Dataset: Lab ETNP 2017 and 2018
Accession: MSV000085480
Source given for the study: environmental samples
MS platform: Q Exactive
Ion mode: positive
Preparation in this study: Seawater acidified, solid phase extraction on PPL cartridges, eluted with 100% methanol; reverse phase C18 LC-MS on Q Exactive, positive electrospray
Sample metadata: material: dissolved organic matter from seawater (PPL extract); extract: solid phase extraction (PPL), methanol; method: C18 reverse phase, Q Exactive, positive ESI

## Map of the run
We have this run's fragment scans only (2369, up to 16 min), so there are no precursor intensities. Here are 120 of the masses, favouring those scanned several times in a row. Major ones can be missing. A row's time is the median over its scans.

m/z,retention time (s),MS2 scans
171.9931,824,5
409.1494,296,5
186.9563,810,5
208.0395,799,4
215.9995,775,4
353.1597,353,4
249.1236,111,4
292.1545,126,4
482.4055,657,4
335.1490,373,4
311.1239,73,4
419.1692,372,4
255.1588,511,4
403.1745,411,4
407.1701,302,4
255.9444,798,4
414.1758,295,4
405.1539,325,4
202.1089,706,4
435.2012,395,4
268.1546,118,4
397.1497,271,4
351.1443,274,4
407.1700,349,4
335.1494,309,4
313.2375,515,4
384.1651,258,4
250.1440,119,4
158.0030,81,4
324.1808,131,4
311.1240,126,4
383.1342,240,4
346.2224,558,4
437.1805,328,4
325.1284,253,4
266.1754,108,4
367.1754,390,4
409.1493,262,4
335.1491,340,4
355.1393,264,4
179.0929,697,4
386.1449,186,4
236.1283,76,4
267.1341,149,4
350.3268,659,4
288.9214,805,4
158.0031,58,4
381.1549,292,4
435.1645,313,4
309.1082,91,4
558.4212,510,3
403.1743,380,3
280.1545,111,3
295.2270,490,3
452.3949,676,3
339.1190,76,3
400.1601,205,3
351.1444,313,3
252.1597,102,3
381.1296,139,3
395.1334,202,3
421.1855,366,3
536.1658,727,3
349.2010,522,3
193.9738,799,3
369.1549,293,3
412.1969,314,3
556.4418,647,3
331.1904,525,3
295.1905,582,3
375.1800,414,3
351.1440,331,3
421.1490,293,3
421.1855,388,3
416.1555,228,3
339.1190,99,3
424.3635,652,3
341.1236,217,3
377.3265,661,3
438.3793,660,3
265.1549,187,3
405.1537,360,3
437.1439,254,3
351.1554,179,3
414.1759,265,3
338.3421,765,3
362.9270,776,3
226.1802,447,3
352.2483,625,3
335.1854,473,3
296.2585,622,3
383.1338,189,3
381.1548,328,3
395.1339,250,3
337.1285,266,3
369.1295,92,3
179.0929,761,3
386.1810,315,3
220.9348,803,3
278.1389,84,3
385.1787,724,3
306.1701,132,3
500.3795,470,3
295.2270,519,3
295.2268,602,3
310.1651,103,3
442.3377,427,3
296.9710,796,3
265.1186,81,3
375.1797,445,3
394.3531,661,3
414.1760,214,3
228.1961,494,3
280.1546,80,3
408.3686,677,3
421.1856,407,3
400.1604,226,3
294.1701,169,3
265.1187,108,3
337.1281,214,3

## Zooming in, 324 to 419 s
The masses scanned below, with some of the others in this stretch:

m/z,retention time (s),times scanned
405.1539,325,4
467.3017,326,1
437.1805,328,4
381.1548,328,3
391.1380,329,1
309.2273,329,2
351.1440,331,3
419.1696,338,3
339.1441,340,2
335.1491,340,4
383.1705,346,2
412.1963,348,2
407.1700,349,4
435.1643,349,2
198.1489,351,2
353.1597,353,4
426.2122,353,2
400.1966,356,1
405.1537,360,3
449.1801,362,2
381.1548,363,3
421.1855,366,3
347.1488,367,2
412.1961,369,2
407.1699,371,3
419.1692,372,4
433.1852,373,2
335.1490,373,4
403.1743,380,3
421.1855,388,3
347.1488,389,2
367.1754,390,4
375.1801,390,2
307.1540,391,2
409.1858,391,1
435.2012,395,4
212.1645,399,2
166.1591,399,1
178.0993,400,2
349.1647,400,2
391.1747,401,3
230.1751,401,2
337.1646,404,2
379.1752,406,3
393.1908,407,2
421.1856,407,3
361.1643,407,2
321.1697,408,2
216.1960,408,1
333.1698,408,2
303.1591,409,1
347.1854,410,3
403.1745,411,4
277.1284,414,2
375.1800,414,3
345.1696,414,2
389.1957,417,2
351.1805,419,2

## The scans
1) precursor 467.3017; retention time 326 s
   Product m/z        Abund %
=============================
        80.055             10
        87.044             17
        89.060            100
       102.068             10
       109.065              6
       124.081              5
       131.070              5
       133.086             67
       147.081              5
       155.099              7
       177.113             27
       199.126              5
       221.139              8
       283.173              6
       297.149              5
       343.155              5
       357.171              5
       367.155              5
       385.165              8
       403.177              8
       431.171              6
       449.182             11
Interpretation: Low-mass fragments fit 133.086 C6H13O3+, 109.065 C7H9O+, 89.060 C4H9O2+, 87.044 C4H7O2+. Possible markers: 133.086 (polyethylene glycol unit), 89.060 (polyethylene glycol unit). Formula candidates: C26H43O7+, score 0.16.

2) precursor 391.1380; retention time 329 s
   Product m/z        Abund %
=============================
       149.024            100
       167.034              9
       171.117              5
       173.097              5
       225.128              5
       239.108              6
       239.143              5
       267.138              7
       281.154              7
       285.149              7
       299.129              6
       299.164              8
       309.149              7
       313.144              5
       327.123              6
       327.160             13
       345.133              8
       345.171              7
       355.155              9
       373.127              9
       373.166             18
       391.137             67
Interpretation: Formula candidates: C20H23O8+, score 0.77. The first would be C20H22O8 as [M+H]+. Under C20H23O8+: assigned ions: 373.127 C20H21O7+, 345.133 C19H21O6+, 327.123 C19H19O5+, 313.144 C19H21O4+, 299.129 C18H19O4+, 285.149 C18H21O3+, 267.138 C18H19O2+, 239.143 C17H19O+, 225.128 C16H17O+, 173.097 C12H13O+, 171.117 C13H15+, 167.034 C8H7O4+, 149.024 C8H5O3+.

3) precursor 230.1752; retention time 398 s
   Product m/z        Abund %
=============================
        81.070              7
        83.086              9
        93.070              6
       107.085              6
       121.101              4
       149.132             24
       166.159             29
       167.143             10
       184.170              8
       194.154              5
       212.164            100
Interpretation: C12H24NO3+; most likely C12H23NO3 as [M+H]+. No structure assigned. Estimated probability 0.98. Class: Fatty Acyls.
Ranked candidates for C12H23NO3 [M+H]+:
0.21 12-amino-12-oxododecanoic acid, NC(=O)CCCCCCCCCCC(=O)O (in silico)
0.79 something else
Peak assignments:
81.070: C6H9+ loss of C6H15NO3
83.086: C6H11+ loss of C6H13NO3
93.070: C7H9+
107.085: C8H11+
121.101: C9H13+
149.132: C11H17+
166.159: C11H20N+ loss of CH2O2 + H2O
167.143: C11H19O+ loss of CH5NO2
184.170: C11H22NO+ loss of CH2O2
194.154: C12H20NO+ loss of 2 H2O
212.164: C12H22NO2+ loss of H2O

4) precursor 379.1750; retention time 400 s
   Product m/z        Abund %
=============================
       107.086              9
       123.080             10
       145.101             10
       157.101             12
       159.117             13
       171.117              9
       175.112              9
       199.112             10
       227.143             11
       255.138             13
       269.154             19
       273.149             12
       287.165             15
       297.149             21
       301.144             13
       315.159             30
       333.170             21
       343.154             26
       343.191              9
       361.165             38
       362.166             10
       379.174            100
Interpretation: C20H27O7+; most likely C20H26O7 as [M+H]+. No structure assigned. Estimated probability 0.95.
Peak assignments:
107.086: C8H11+
123.080: C8H11O+
145.101: C11H13+
157.101: C12H13+
159.117: C12H15+
171.117: C13H15+
175.112: C12H15O+
199.112: C14H15O+ loss of C6H12O6
227.143: C16H19O+ loss of C4H8O6
255.138: C17H19O2+ loss of C3H8O5
269.154: C18H21O2+ loss of C2H6O5
273.149: C17H21O3+ loss of C3H6O4
287.165: C18H23O3+ loss of C2H4O4
297.149: C19H21O3+
301.144: C18H21O4+ loss of C2H6O3
315.159: C19H23O4+ loss of CH2O2 + H2O
333.170: C19H25O5+ loss of CH2O2
343.154: C20H23O5+ loss of 2 H2O
361.165: C20H25O6+ loss of H2O
379.174: C20H27O7+ precursor

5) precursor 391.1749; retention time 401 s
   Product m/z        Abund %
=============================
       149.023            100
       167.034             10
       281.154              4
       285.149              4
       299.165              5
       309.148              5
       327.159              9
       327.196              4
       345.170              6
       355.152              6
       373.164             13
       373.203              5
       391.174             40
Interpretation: C21H27O7+; most likely C21H26O7 as [M+H]+. No structure assigned. Estimated probability 0.82.
Peak assignments:
149.023: C8H5O3+
167.034: C8H7O4+
281.154: C19H21O2+ loss of C2H6O5
285.149: C18H21O3+ loss of C3H6O4
299.165: C19H23O3+ loss of C2H4O4
309.148: C20H21O3+
327.159: C20H23O4+ loss of CH2O2 + H2O
345.170: C20H25O5+ loss of CH2O2
373.164: C21H25O6+ loss of H2O
391.174: C21H27O7+ precursor

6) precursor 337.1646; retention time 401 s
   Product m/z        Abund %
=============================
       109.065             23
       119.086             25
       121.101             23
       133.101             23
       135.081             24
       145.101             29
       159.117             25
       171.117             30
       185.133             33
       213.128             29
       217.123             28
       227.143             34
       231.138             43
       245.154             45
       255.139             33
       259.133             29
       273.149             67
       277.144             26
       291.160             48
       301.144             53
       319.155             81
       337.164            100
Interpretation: C18H25O6+; most likely C18H24O6 as [M+H]+. No structure assigned. Estimated probability 0.98.
Peak assignments:
109.065: C7H9O+
119.086: C9H11+
121.101: C9H13+
133.101: C10H13+
135.081: C9H11O+
145.101: C11H13+ loss of C7H12O6
159.117: C12H15+ loss of C6H10O6
171.117: C13H15+ loss of C5H10O6
185.133: C14H17+ loss of C4H8O6
213.128: C15H17O+ loss of C3H8O5
217.123: C14H17O2+ loss of C4H8O4
227.143: C16H19O+ loss of C2H6O5
231.138: C15H19O2+ loss of C3H6O4
245.154: C16H21O2+ loss of C2H4O4
255.139: C17H19O2+
259.133: C16H19O3+ loss of C2H6O3
273.149: C17H21O3+ loss of CH2O2 + H2O
277.144: C16H21O4+ loss of C2H4O2
291.160: C17H23O4+ loss of CH2O2
301.144: C18H21O4+ loss of 2 H2O
319.155: C18H23O5+ loss of H2O
337.164: C18H25O6+ precursor

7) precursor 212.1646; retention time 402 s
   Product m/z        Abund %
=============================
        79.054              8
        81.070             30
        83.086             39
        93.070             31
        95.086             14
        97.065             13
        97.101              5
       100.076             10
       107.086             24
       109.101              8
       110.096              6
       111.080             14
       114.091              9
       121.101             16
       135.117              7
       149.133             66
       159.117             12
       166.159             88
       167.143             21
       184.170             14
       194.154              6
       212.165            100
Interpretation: Elutes with scan 3, and the two masses fit one molecule, C12H23NO3, as [M+H]+ there and [M+H-H2O]+ here. That would make the ion C12H22NO2+.
Peak assignments:
79.054: C6H7+ loss of C6H15NO2
81.070: C6H9+ loss of C6H13NO2
83.086: C6H11+ loss of C6H11NO2
93.070: C7H9+ loss of C5H13NO2
95.086: C7H11+ loss of C5H11NO2
97.065: C6H9O+ loss of C6H13NO
97.101: C7H13+ loss of C5H9NO2
100.076: C5H10NO+ loss of C7H12O
107.086: C8H11+ loss of C4H11NO2
109.101: C8H13+ loss of C4H9NO2
110.096: C7H12N+ loss of C5H10O2
111.080: C7H11O+ loss of C5H11NO
114.091: C6H12NO+ loss of C6H10O
121.101: C9H13+ loss of C3H9NO2
135.117: C10H15+ loss of C2H7NO2
149.133: C11H17+ loss of CH5NO2
159.117: C12H15+ loss of 2 H2O + NH3
166.159: C11H20N+ loss of CH2O2
167.143: C11H19O+ loss of CH3NO
184.170: C11H22NO+ loss of CO
194.154: C12H20NO+ loss of H2O
212.165: C12H22NO2+ precursor

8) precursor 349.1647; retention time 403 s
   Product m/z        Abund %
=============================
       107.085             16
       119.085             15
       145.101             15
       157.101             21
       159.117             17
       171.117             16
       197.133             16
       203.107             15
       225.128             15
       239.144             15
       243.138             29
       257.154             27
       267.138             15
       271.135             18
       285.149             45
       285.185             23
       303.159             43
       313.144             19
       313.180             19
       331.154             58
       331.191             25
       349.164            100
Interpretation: Composition C19H25O6+; not identified further. Estimated probability 1.00.
Peak assignments:
107.085: C8H11+
119.085: C9H11+
145.101: C11H13+
157.101: C12H13+ loss of C7H12O6
159.117: C12H15+ loss of C7H10O6
171.117: C13H15+ loss of C6H10O6
197.133: C15H17+ loss of C4H8O6
203.107: C13H15O2+ loss of C6H10O4
225.128: C16H17O+ loss of C3H8O5
239.144: C17H19O+ loss of C2H6O5
243.138: C16H19O2+ loss of C3H6O4
257.154: C17H21O2+ loss of C2H4O4
267.138: C18H19O2+
285.149: C18H21O3+ loss of CH2O2 + H2O
303.159: C18H23O4+ loss of CH2O2
313.144: C19H21O4+ loss of 2 H2O
331.154: C19H23O5+ loss of H2O
349.164: C19H25O6+ precursor

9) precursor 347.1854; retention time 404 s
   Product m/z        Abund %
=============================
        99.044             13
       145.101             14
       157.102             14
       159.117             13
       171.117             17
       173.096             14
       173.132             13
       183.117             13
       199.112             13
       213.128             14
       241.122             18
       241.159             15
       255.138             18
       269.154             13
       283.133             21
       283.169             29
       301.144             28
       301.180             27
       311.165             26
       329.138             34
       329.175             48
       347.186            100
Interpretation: Composition C20H27O5+; not identified further. Estimated probability 1.00.
Peak assignments:
99.044: C5H7O2+
145.101: C11H13+
157.102: C12H13+ loss of C8H14O5
159.117: C12H15+ loss of C8H12O5
171.117: C13H15+ loss of C7H12O5
173.096: C12H13O+ loss of C8H14O4
173.132: C13H17+ loss of C7H10O5
183.117: C14H15+ loss of C6H12O5
199.112: C14H15O+ loss of C6H12O4
213.128: C15H17O+ loss of C5H10O4
241.122: C16H17O2+ loss of C4H10O3
241.159: C17H21O+ loss of C3H6O4
255.138: C17H19O2+ loss of C3H8O3
269.154: C18H21O2+ loss of C2H6O3
283.133: C18H19O3+
283.169: C19H23O2+ loss of CH2O2 + H2O
301.144: C18H21O4+ loss of C2H6O
301.180: C19H25O3+ loss of CH2O2
311.165: C20H23O3+ loss of 2 H2O
329.175: C20H25O4+ loss of H2O
347.186: C20H27O5+ precursor

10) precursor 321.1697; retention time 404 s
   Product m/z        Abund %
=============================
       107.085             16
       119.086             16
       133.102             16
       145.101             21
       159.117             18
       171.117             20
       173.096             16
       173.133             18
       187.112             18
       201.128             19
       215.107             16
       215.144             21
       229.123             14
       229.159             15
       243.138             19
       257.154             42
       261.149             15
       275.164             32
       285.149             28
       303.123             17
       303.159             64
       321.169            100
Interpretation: C18H25O5+; most likely C18H24O5 as [M+H]+. No structure assigned. Estimated probability 0.91.
Peak assignments:
107.085: C8H11+
119.086: C9H11+
133.102: C10H13+ loss of C8H12O5
145.101: C11H13+ loss of C7H12O5
159.117: C12H15+ loss of C6H10O5
171.117: C13H15+ loss of C5H10O5
173.096: C12H13O+ loss of C6H12O4
173.133: C13H17+ loss of C5H8O5
187.112: C13H15O+ loss of C5H10O4
201.128: C14H17O+ loss of C4H8O4
215.107: C14H15O2+ loss of C4H10O3
215.144: C15H19O+ loss of C3H6O4
229.123: C15H17O2+ loss of C3H8O3
229.159: C16H21O+ loss of C2H4O4
243.138: C16H19O2+ loss of C2H6O3
257.154: C17H21O2+ loss of CH2O2 + H2O
261.149: C16H21O3+ loss of C2H4O2
275.164: C17H23O3+ loss of CH2O2
285.149: C18H21O3+ loss of 2 H2O
303.159: C18H23O4+ loss of H2O
321.169: C18H25O5+ precursor

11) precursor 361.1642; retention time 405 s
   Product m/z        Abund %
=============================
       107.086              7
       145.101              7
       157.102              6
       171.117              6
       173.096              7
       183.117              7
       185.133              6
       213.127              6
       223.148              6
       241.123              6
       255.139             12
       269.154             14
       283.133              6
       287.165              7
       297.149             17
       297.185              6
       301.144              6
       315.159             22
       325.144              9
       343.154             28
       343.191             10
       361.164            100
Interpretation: Composition C20H25O6+; not identified further. Estimated probability 1.00.
Peak assignments:
107.086: C8H11+
145.101: C11H13+
157.102: C12H13+
171.117: C13H15+ loss of C7H10O6
173.096: C12H13O+ loss of C8H12O5
183.117: C14H15+ loss of C6H10O6
185.133: C14H17+ loss of C6H8O6
213.127: C15H17O+ loss of C5H8O5
223.148: C17H19+ loss of C3H6O6
241.123: C16H17O2+ loss of C4H8O4
255.139: C17H19O2+ loss of C3H6O4
269.154: C18H21O2+ loss of C2H4O4
283.133: C18H19O3+ loss of C2H6O3
287.165: C18H23O3+ loss of C2H2O3
297.149: C19H21O3+ loss of CH2O2 + H2O
301.144: C18H21O4+ loss of C2H4O2
315.159: C19H23O4+ loss of CH2O2
325.144: C20H21O4+ loss of 2 H2O
343.154: C20H23O5+ loss of H2O
361.164: C20H25O6+ precursor

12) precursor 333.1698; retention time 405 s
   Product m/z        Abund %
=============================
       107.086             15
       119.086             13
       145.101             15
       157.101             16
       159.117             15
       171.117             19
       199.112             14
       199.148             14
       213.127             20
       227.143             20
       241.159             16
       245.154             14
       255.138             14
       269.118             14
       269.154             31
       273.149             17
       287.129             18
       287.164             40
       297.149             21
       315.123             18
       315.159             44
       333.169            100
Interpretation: Composition C19H25O5+; not identified further. Estimated probability 1.00.
Peak assignments:
107.086: C8H11+
119.086: C9H11+
145.101: C11H13+ loss of C8H12O5
157.101: C12H13+ loss of C7H12O5
159.117: C12H15+ loss of C7H10O5
171.117: C13H15+ loss of C6H10O5
199.112: C14H15O+ loss of C5H10O4
199.148: C15H19+ loss of C4H6O5
213.127: C15H17O+ loss of C4H8O4
227.143: C16H19O+ loss of C3H6O4
241.159: C17H21O+ loss of C2H4O4
245.154: C16H21O2+ loss of C3H4O3
255.138: C17H19O2+ loss of C2H6O3
269.118: C17H17O3+
269.154: C18H21O2+ loss of CH2O2 + H2O
273.149: C17H21O3+ loss of C2H4O2
287.164: C18H23O3+ loss of CH2O2
297.149: C19H21O3+ loss of 2 H2O
315.159: C19H23O4+ loss of H2O
333.169: C19H25O5+ precursor

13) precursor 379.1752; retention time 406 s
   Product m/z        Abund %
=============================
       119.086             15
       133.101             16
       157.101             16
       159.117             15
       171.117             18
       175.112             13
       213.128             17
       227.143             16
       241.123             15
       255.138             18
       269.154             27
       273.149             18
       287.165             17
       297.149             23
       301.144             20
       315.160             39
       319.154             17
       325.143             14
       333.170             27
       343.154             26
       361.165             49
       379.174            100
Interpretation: C20H27O7+; most likely C20H26O7 as [M+H]+. No structure assigned. Estimated probability 0.92.
Peak assignments:
119.086: C9H11+
133.101: C10H13+
157.101: C12H13+
159.117: C12H15+
171.117: C13H15+
175.112: C12H15O+
213.128: C15H17O+ loss of C5H10O6
227.143: C16H19O+ loss of C4H8O6
241.123: C16H17O2+ loss of C4H10O5
255.138: C17H19O2+ loss of C3H8O5
269.154: C18H21O2+ loss of C2H6O5
273.149: C17H21O3+ loss of C3H6O4
287.165: C18H23O3+ loss of C2H4O4
297.149: C19H21O3+
301.144: C18H21O4+ loss of C2H6O3
315.160: C19H23O4+ loss of CH2O2 + H2O
319.154: C18H23O5+ loss of C2H4O2
325.143: C20H21O4+ loss of 3 H2O
333.170: C19H25O5+ loss of CH2O2
343.154: C20H23O5+ loss of 2 H2O
361.165: C20H25O6+ loss of H2O
379.174: C20H27O7+ precursor

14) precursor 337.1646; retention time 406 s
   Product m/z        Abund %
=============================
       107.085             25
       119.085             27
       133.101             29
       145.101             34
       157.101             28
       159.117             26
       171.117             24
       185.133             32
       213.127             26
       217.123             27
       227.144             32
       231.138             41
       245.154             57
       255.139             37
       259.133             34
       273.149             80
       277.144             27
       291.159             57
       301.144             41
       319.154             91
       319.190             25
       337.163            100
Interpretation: C18H25O6+; most likely C18H24O6 as [M+H]+. No structure assigned. Estimated probability 0.98.
Peak assignments:
107.085: C8H11+
119.085: C9H11+
133.101: C10H13+
145.101: C11H13+ loss of C7H12O6
157.101: C12H13+ loss of C6H12O6
159.117: C12H15+ loss of C6H10O6
171.117: C13H15+ loss of C5H10O6
185.133: C14H17+ loss of C4H8O6
213.127: C15H17O+ loss of C3H8O5
217.123: C14H17O2+ loss of C4H8O4
227.144: C16H19O+ loss of C2H6O5
231.138: C15H19O2+ loss of C3H6O4
245.154: C16H21O2+ loss of C2H4O4
255.139: C17H19O2+
259.133: C16H19O3+ loss of C2H6O3
273.149: C17H21O3+ loss of CH2O2 + H2O
277.144: C16H21O4+ loss of C2H4O2
291.159: C17H23O4+ loss of CH2O2
301.144: C18H21O4+ loss of 2 H2O
319.154: C18H23O5+ loss of H2O
337.163: C18H25O6+ precursor

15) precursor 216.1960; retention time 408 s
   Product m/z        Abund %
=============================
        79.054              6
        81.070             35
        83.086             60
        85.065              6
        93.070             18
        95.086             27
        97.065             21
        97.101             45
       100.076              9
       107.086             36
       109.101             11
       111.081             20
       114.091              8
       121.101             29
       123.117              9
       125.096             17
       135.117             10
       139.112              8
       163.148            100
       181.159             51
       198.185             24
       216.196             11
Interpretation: Composition C12H26NO2+; not identified further. Estimated probability 1.00.
Peak assignments:
79.054: C6H7+
81.070: C6H9+
83.086: C6H11+ loss of C6H15NO2
85.065: C5H9O+ loss of C7H17NO
93.070: C7H9+
95.086: C7H11+
97.065: C6H9O+
97.101: C7H13+ loss of C5H13NO2
100.076: C5H10NO+ loss of C7H16O
107.086: C8H11+
109.101: C8H13+
111.081: C7H11O+
114.091: C6H12NO+ loss of C6H14O
121.101: C9H13+
123.117: C9H15+
135.117: C10H15+
139.112: C9H15O+
163.148: C12H19+ loss of 2 H2O + NH3
181.159: C12H21O+ loss of H2O + NH3
198.185: C12H24NO+ loss of H2O
216.196: C12H26NO2+ precursor

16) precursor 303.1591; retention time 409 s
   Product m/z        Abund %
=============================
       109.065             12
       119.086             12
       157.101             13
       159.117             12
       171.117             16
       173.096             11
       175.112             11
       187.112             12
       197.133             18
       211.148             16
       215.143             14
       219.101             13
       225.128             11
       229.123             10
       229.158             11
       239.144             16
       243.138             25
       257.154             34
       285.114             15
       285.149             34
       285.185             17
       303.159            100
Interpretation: Composition C18H23O4+; not identified further. Estimated probability 1.00.
Peak assignments:
109.065: C7H9O+ loss of C11H14O3
119.086: C9H11+ loss of C9H12O4
157.101: C12H13+ loss of C6H10O4
159.117: C12H15+ loss of C6H8O4
171.117: C13H15+ loss of C5H8O4
173.096: C12H13O+ loss of C6H10O3
175.112: C12H15O+ loss of C6H8O3
187.112: C13H15O+ loss of C5H8O3
197.133: C15H17+ loss of C3H6O4
211.148: C16H19+ loss of C2H4O4
215.143: C15H19O+ loss of C3H4O3
219.101: C13H15O3+ loss of C5H8O
225.128: C16H17O+ loss of C2H6O3
229.123: C15H17O2+ loss of C3H6O2
229.158: C16H21O+ loss of C2H2O3
239.144: C17H19O+ loss of CH2O2 + H2O
243.138: C16H19O2+ loss of C2H4O2
257.154: C17H21O2+ loss of CH2O2
285.149: C18H21O3+ loss of H2O
303.159: C18H23O4+ precursor

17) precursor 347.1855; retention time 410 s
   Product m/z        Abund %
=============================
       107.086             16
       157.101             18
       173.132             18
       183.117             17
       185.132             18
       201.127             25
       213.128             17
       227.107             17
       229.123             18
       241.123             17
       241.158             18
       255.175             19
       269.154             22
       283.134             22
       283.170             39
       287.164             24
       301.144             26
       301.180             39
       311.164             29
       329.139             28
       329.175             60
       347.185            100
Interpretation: Composition C20H27O5+; not identified further. Estimated probability 1.00.
Peak assignments:
107.086: C8H11+
157.101: C12H13+ loss of C8H14O5
173.132: C13H17+ loss of C7H10O5
183.117: C14H15+ loss of C6H12O5
185.132: C14H17+ loss of C6H10O5
201.127: C14H17O+ loss of C6H10O4
213.128: C15H17O+ loss of C5H10O4
227.107: C15H15O2+ loss of C5H12O3
229.123: C15H17O2+ loss of C5H10O3
241.123: C16H17O2+ loss of C4H10O3
241.158: C17H21O+ loss of C3H6O4
255.175: C18H23O+ loss of C2H4O4
269.154: C18H21O2+ loss of C2H6O3
283.134: C18H19O3+
283.170: C19H23O2+ loss of CH2O2 + H2O
287.164: C18H23O3+ loss of C2H4O2
301.144: C18H21O4+ loss of C2H6O
301.180: C19H25O3+ loss of CH2O2
311.164: C20H23O3+ loss of 2 H2O
329.175: C20H25O4+ loss of H2O
347.185: C20H27O5+ precursor

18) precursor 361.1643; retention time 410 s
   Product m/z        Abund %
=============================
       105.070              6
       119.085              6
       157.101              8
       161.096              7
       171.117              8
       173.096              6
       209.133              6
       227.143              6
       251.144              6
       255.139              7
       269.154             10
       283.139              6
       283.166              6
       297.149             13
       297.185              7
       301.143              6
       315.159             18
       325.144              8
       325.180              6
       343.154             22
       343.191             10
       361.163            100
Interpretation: Composition C20H25O6+; not identified further. Estimated probability 1.00.
Peak assignments:
105.070: C8H9+
119.085: C9H11+
157.101: C12H13+
161.096: C11H13O+
171.117: C13H15+ loss of C7H10O6
173.096: C12H13O+ loss of C8H12O5
209.133: C16H17+ loss of C4H8O6
227.143: C16H19O+ loss of C4H6O5
251.144: C18H19O+ loss of C2H6O5
255.139: C17H19O2+ loss of C3H6O4
269.154: C18H21O2+ loss of C2H4O4
297.149: C19H21O3+ loss of CH2O2 + H2O
301.143: C18H21O4+ loss of C2H4O2
315.159: C19H23O4+ loss of CH2O2
325.144: C20H21O4+ loss of 2 H2O
343.154: C20H23O5+ loss of H2O
361.163: C20H25O6+ precursor

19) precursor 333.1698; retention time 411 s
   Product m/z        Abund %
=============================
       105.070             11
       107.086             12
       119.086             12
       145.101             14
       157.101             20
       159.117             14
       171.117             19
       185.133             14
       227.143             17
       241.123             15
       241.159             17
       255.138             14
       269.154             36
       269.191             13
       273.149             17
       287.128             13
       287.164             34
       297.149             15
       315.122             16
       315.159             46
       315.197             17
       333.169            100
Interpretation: Composition C19H25O5+; not identified further. Estimated probability 1.00.
Peak assignments:
105.070: C8H9+
107.086: C8H11+
119.086: C9H11+
145.101: C11H13+ loss of C8H12O5
157.101: C12H13+ loss of C7H12O5
159.117: C12H15+ loss of C7H10O5
171.117: C13H15+ loss of C6H10O5
185.133: C14H17+ loss of C5H8O5
227.143: C16H19O+ loss of C3H6O4
241.123: C16H17O2+ loss of C3H8O3
241.159: C17H21O+ loss of C2H4O4
255.138: C17H19O2+ loss of C2H6O3
269.154: C18H21O2+ loss of CH2O2 + H2O
273.149: C17H21O3+ loss of C2H4O2
287.128: C17H19O4+ loss of C2H6O
287.164: C18H23O3+ loss of CH2O2
297.149: C19H21O3+ loss of 2 H2O
315.159: C19H23O4+ loss of H2O
333.169: C19H25O5+ precursor

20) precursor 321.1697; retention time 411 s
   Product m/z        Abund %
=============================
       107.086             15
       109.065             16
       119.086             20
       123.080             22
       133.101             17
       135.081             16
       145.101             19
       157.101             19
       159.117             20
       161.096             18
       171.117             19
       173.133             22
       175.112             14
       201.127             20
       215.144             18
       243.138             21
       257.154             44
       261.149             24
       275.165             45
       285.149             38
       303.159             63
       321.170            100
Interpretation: Composition C18H25O5+; not identified further. Estimated probability 1.00.
Peak assignments:
107.086: C8H11+
109.065: C7H9O+
119.086: C9H11+
123.080: C8H11O+ loss of C10H14O4
133.101: C10H13+ loss of C8H12O5
135.081: C9H11O+ loss of C9H14O4
145.101: C11H13+ loss of C7H12O5
157.101: C12H13+ loss of C6H12O5
159.117: C12H15+ loss of C6H10O5
161.096: C11H13O+ loss of C7H12O4
171.117: C13H15+ loss of C5H10O5
173.133: C13H17+ loss of C5H8O5
175.112: C12H15O+ loss of C6H10O4
201.127: C14H17O+ loss of C4H8O4
215.144: C15H19O+ loss of C3H6O4
243.138: C16H19O2+ loss of C2H6O3
257.154: C17H21O2+ loss of CH2O2 + H2O
261.149: C16H21O3+ loss of C2H4O2
275.165: C17H23O3+ loss of CH2O2
285.149: C18H21O3+ loss of 2 H2O
303.159: C18H23O4+ loss of H2O
321.170: C18H25O5+ precursor

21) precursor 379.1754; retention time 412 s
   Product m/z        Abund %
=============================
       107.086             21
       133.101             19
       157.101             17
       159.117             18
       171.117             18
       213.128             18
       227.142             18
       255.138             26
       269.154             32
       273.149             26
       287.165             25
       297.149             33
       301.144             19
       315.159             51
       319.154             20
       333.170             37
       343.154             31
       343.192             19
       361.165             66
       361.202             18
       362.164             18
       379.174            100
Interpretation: C20H27O7+; most likely C20H26O7 as [M+H]+. No structure assigned. Estimated probability 0.93.
Peak assignments:
107.086: C8H11+
133.101: C10H13+
157.101: C12H13+
159.117: C12H15+
171.117: C13H15+
213.128: C15H17O+ loss of C5H10O6
227.142: C16H19O+ loss of C4H8O6
255.138: C17H19O2+ loss of C3H8O5
269.154: C18H21O2+ loss of C2H6O5
273.149: C17H21O3+ loss of C3H6O4
287.165: C18H23O3+ loss of C2H4O4
297.149: C19H21O3+
301.144: C18H21O4+ loss of C2H6O3
315.159: C19H23O4+ loss of CH2O2 + H2O
319.154: C18H23O5+ loss of C2H4O2
333.170: C19H25O5+ loss of CH2O2
343.154: C20H23O5+ loss of 2 H2O
361.165: C20H25O6+ loss of H2O
379.174: C20H27O7+ precursor

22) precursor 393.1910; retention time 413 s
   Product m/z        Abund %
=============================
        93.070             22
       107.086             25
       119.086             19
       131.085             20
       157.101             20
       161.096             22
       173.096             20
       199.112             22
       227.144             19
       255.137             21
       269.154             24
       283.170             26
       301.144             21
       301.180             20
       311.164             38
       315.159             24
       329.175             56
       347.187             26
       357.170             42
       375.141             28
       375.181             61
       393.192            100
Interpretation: C21H29O7+; most likely C21H28O7 as [M+H]+. No structure assigned. Estimated probability 0.87. Class: Prenol lipids.
Peak assignments:
93.070: C7H9+
107.086: C8H11+
119.086: C9H11+
131.085: C10H11+
157.101: C12H13+
161.096: C11H13O+
173.096: C12H13O+
199.112: C14H15O+ loss of C7H14O6
227.144: C16H19O+ loss of C5H10O6
269.154: C18H21O2+ loss of C3H8O5
283.170: C19H23O2+ loss of C2H6O5
301.144: C18H21O4+ loss of C3H8O3
301.180: C19H25O3+ loss of C2H4O4
311.164: C20H23O3+
315.159: C19H23O4+ loss of C2H6O3
329.175: C20H25O4+ loss of CH2O2 + H2O
357.170: C21H25O5+ loss of 2 H2O
375.181: C21H27O6+ loss of H2O
393.192: C21H29O7+ precursor

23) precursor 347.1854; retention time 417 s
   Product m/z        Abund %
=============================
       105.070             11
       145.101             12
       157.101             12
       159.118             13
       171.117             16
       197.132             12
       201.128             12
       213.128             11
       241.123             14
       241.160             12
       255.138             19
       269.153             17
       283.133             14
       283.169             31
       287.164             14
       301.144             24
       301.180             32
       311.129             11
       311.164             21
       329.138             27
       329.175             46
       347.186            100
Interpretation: Composition C20H27O5+; not identified further. Estimated probability 1.00.
Peak assignments:
105.070: C8H9+
145.101: C11H13+
157.101: C12H13+ loss of C8H14O5
159.118: C12H15+ loss of C8H12O5
171.117: C13H15+ loss of C7H12O5
197.132: C15H17+ loss of C5H10O5
201.128: C14H17O+ loss of C6H10O4
213.128: C15H17O+ loss of C5H10O4
241.123: C16H17O2+ loss of C4H10O3
241.160: C17H21O+ loss of C3H6O4
255.138: C17H19O2+ loss of C3H8O3
269.153: C18H21O2+ loss of C2H6O3
283.133: C18H19O3+
283.169: C19H23O2+ loss of CH2O2 + H2O
287.164: C18H23O3+ loss of C2H4O2
301.144: C18H21O4+ loss of C2H6O
301.180: C19H25O3+ loss of CH2O2
311.164: C20H23O3+ loss of 2 H2O
329.175: C20H25O4+ loss of H2O
347.186: C20H27O5+ precursor

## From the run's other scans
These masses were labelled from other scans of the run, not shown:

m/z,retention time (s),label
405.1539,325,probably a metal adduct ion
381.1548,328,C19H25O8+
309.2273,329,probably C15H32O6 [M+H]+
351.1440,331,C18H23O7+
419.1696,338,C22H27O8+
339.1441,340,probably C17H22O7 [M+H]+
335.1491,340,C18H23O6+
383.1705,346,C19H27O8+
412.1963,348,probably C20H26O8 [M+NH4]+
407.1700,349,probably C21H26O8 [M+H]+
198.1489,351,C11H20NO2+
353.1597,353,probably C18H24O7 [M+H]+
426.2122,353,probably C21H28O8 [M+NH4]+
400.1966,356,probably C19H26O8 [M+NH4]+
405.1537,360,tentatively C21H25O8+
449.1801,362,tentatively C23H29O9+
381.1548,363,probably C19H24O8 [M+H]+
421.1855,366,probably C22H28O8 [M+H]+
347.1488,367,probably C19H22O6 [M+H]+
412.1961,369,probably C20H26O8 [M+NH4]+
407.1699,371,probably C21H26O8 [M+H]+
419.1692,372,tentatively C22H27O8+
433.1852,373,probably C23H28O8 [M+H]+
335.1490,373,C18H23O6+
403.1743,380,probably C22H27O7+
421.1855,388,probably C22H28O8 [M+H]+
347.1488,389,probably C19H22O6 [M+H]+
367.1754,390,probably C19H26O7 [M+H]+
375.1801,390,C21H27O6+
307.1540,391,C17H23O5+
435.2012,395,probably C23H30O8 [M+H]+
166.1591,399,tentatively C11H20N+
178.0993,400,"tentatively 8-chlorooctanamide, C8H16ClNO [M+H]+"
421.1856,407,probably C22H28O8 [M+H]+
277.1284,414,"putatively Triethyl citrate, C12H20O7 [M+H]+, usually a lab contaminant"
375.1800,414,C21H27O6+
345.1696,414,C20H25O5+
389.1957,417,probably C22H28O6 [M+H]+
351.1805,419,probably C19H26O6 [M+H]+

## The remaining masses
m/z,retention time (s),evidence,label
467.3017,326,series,"probably a PEG-type polymer or detergent, in a series 44.026 Da apart in neutral mass"
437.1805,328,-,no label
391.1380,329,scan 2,no label
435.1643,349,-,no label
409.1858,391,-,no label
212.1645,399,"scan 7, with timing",probably [M+H-H2O]+ of the molecule that gives 230.1751 (C12H23NO3)
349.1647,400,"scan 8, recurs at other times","C19H25O6+ (perhaps background, or a peak's tail)"
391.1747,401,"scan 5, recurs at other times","probably C21H26O7 [M+H]+ (perhaps background, or a peak's tail)"
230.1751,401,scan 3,probably C12H23NO3 [M+H]+
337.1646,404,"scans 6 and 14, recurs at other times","probably C18H24O6 [M+H]+ (perhaps background, or a peak's tail)"
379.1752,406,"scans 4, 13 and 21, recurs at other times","probably C20H26O7 [M+H]+ (perhaps background, or a peak's tail)"
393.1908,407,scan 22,probably C21H28O7 [M+H]+
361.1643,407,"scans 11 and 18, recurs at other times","C20H25O6+ (perhaps background, or a peak's tail)"
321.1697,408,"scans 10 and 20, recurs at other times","probably C18H24O5 [M+H]+ (perhaps background, or a peak's tail)"
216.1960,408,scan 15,C12H26NO2+
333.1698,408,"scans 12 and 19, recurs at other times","C19H25O5+ (perhaps background, or a peak's tail)"
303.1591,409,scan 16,C18H23O4+
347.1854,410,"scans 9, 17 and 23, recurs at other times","C20H27O5+ (perhaps background, or a peak's tail)"
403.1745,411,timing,probably [M+H-H2O]+ of the molecule that gives 421.1856 (C22H28O8)

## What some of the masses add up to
- At 401 s, 2 masses probably come from one molecule, C12H23NO3: 230.1751 [M+H]+ and 212.1645 [M+H-H2O]+.
- At 407 s, 2 masses probably come from one molecule, C22H28O8: 421.1856 [M+H]+ and 403.1745 [M+H-H2O]+.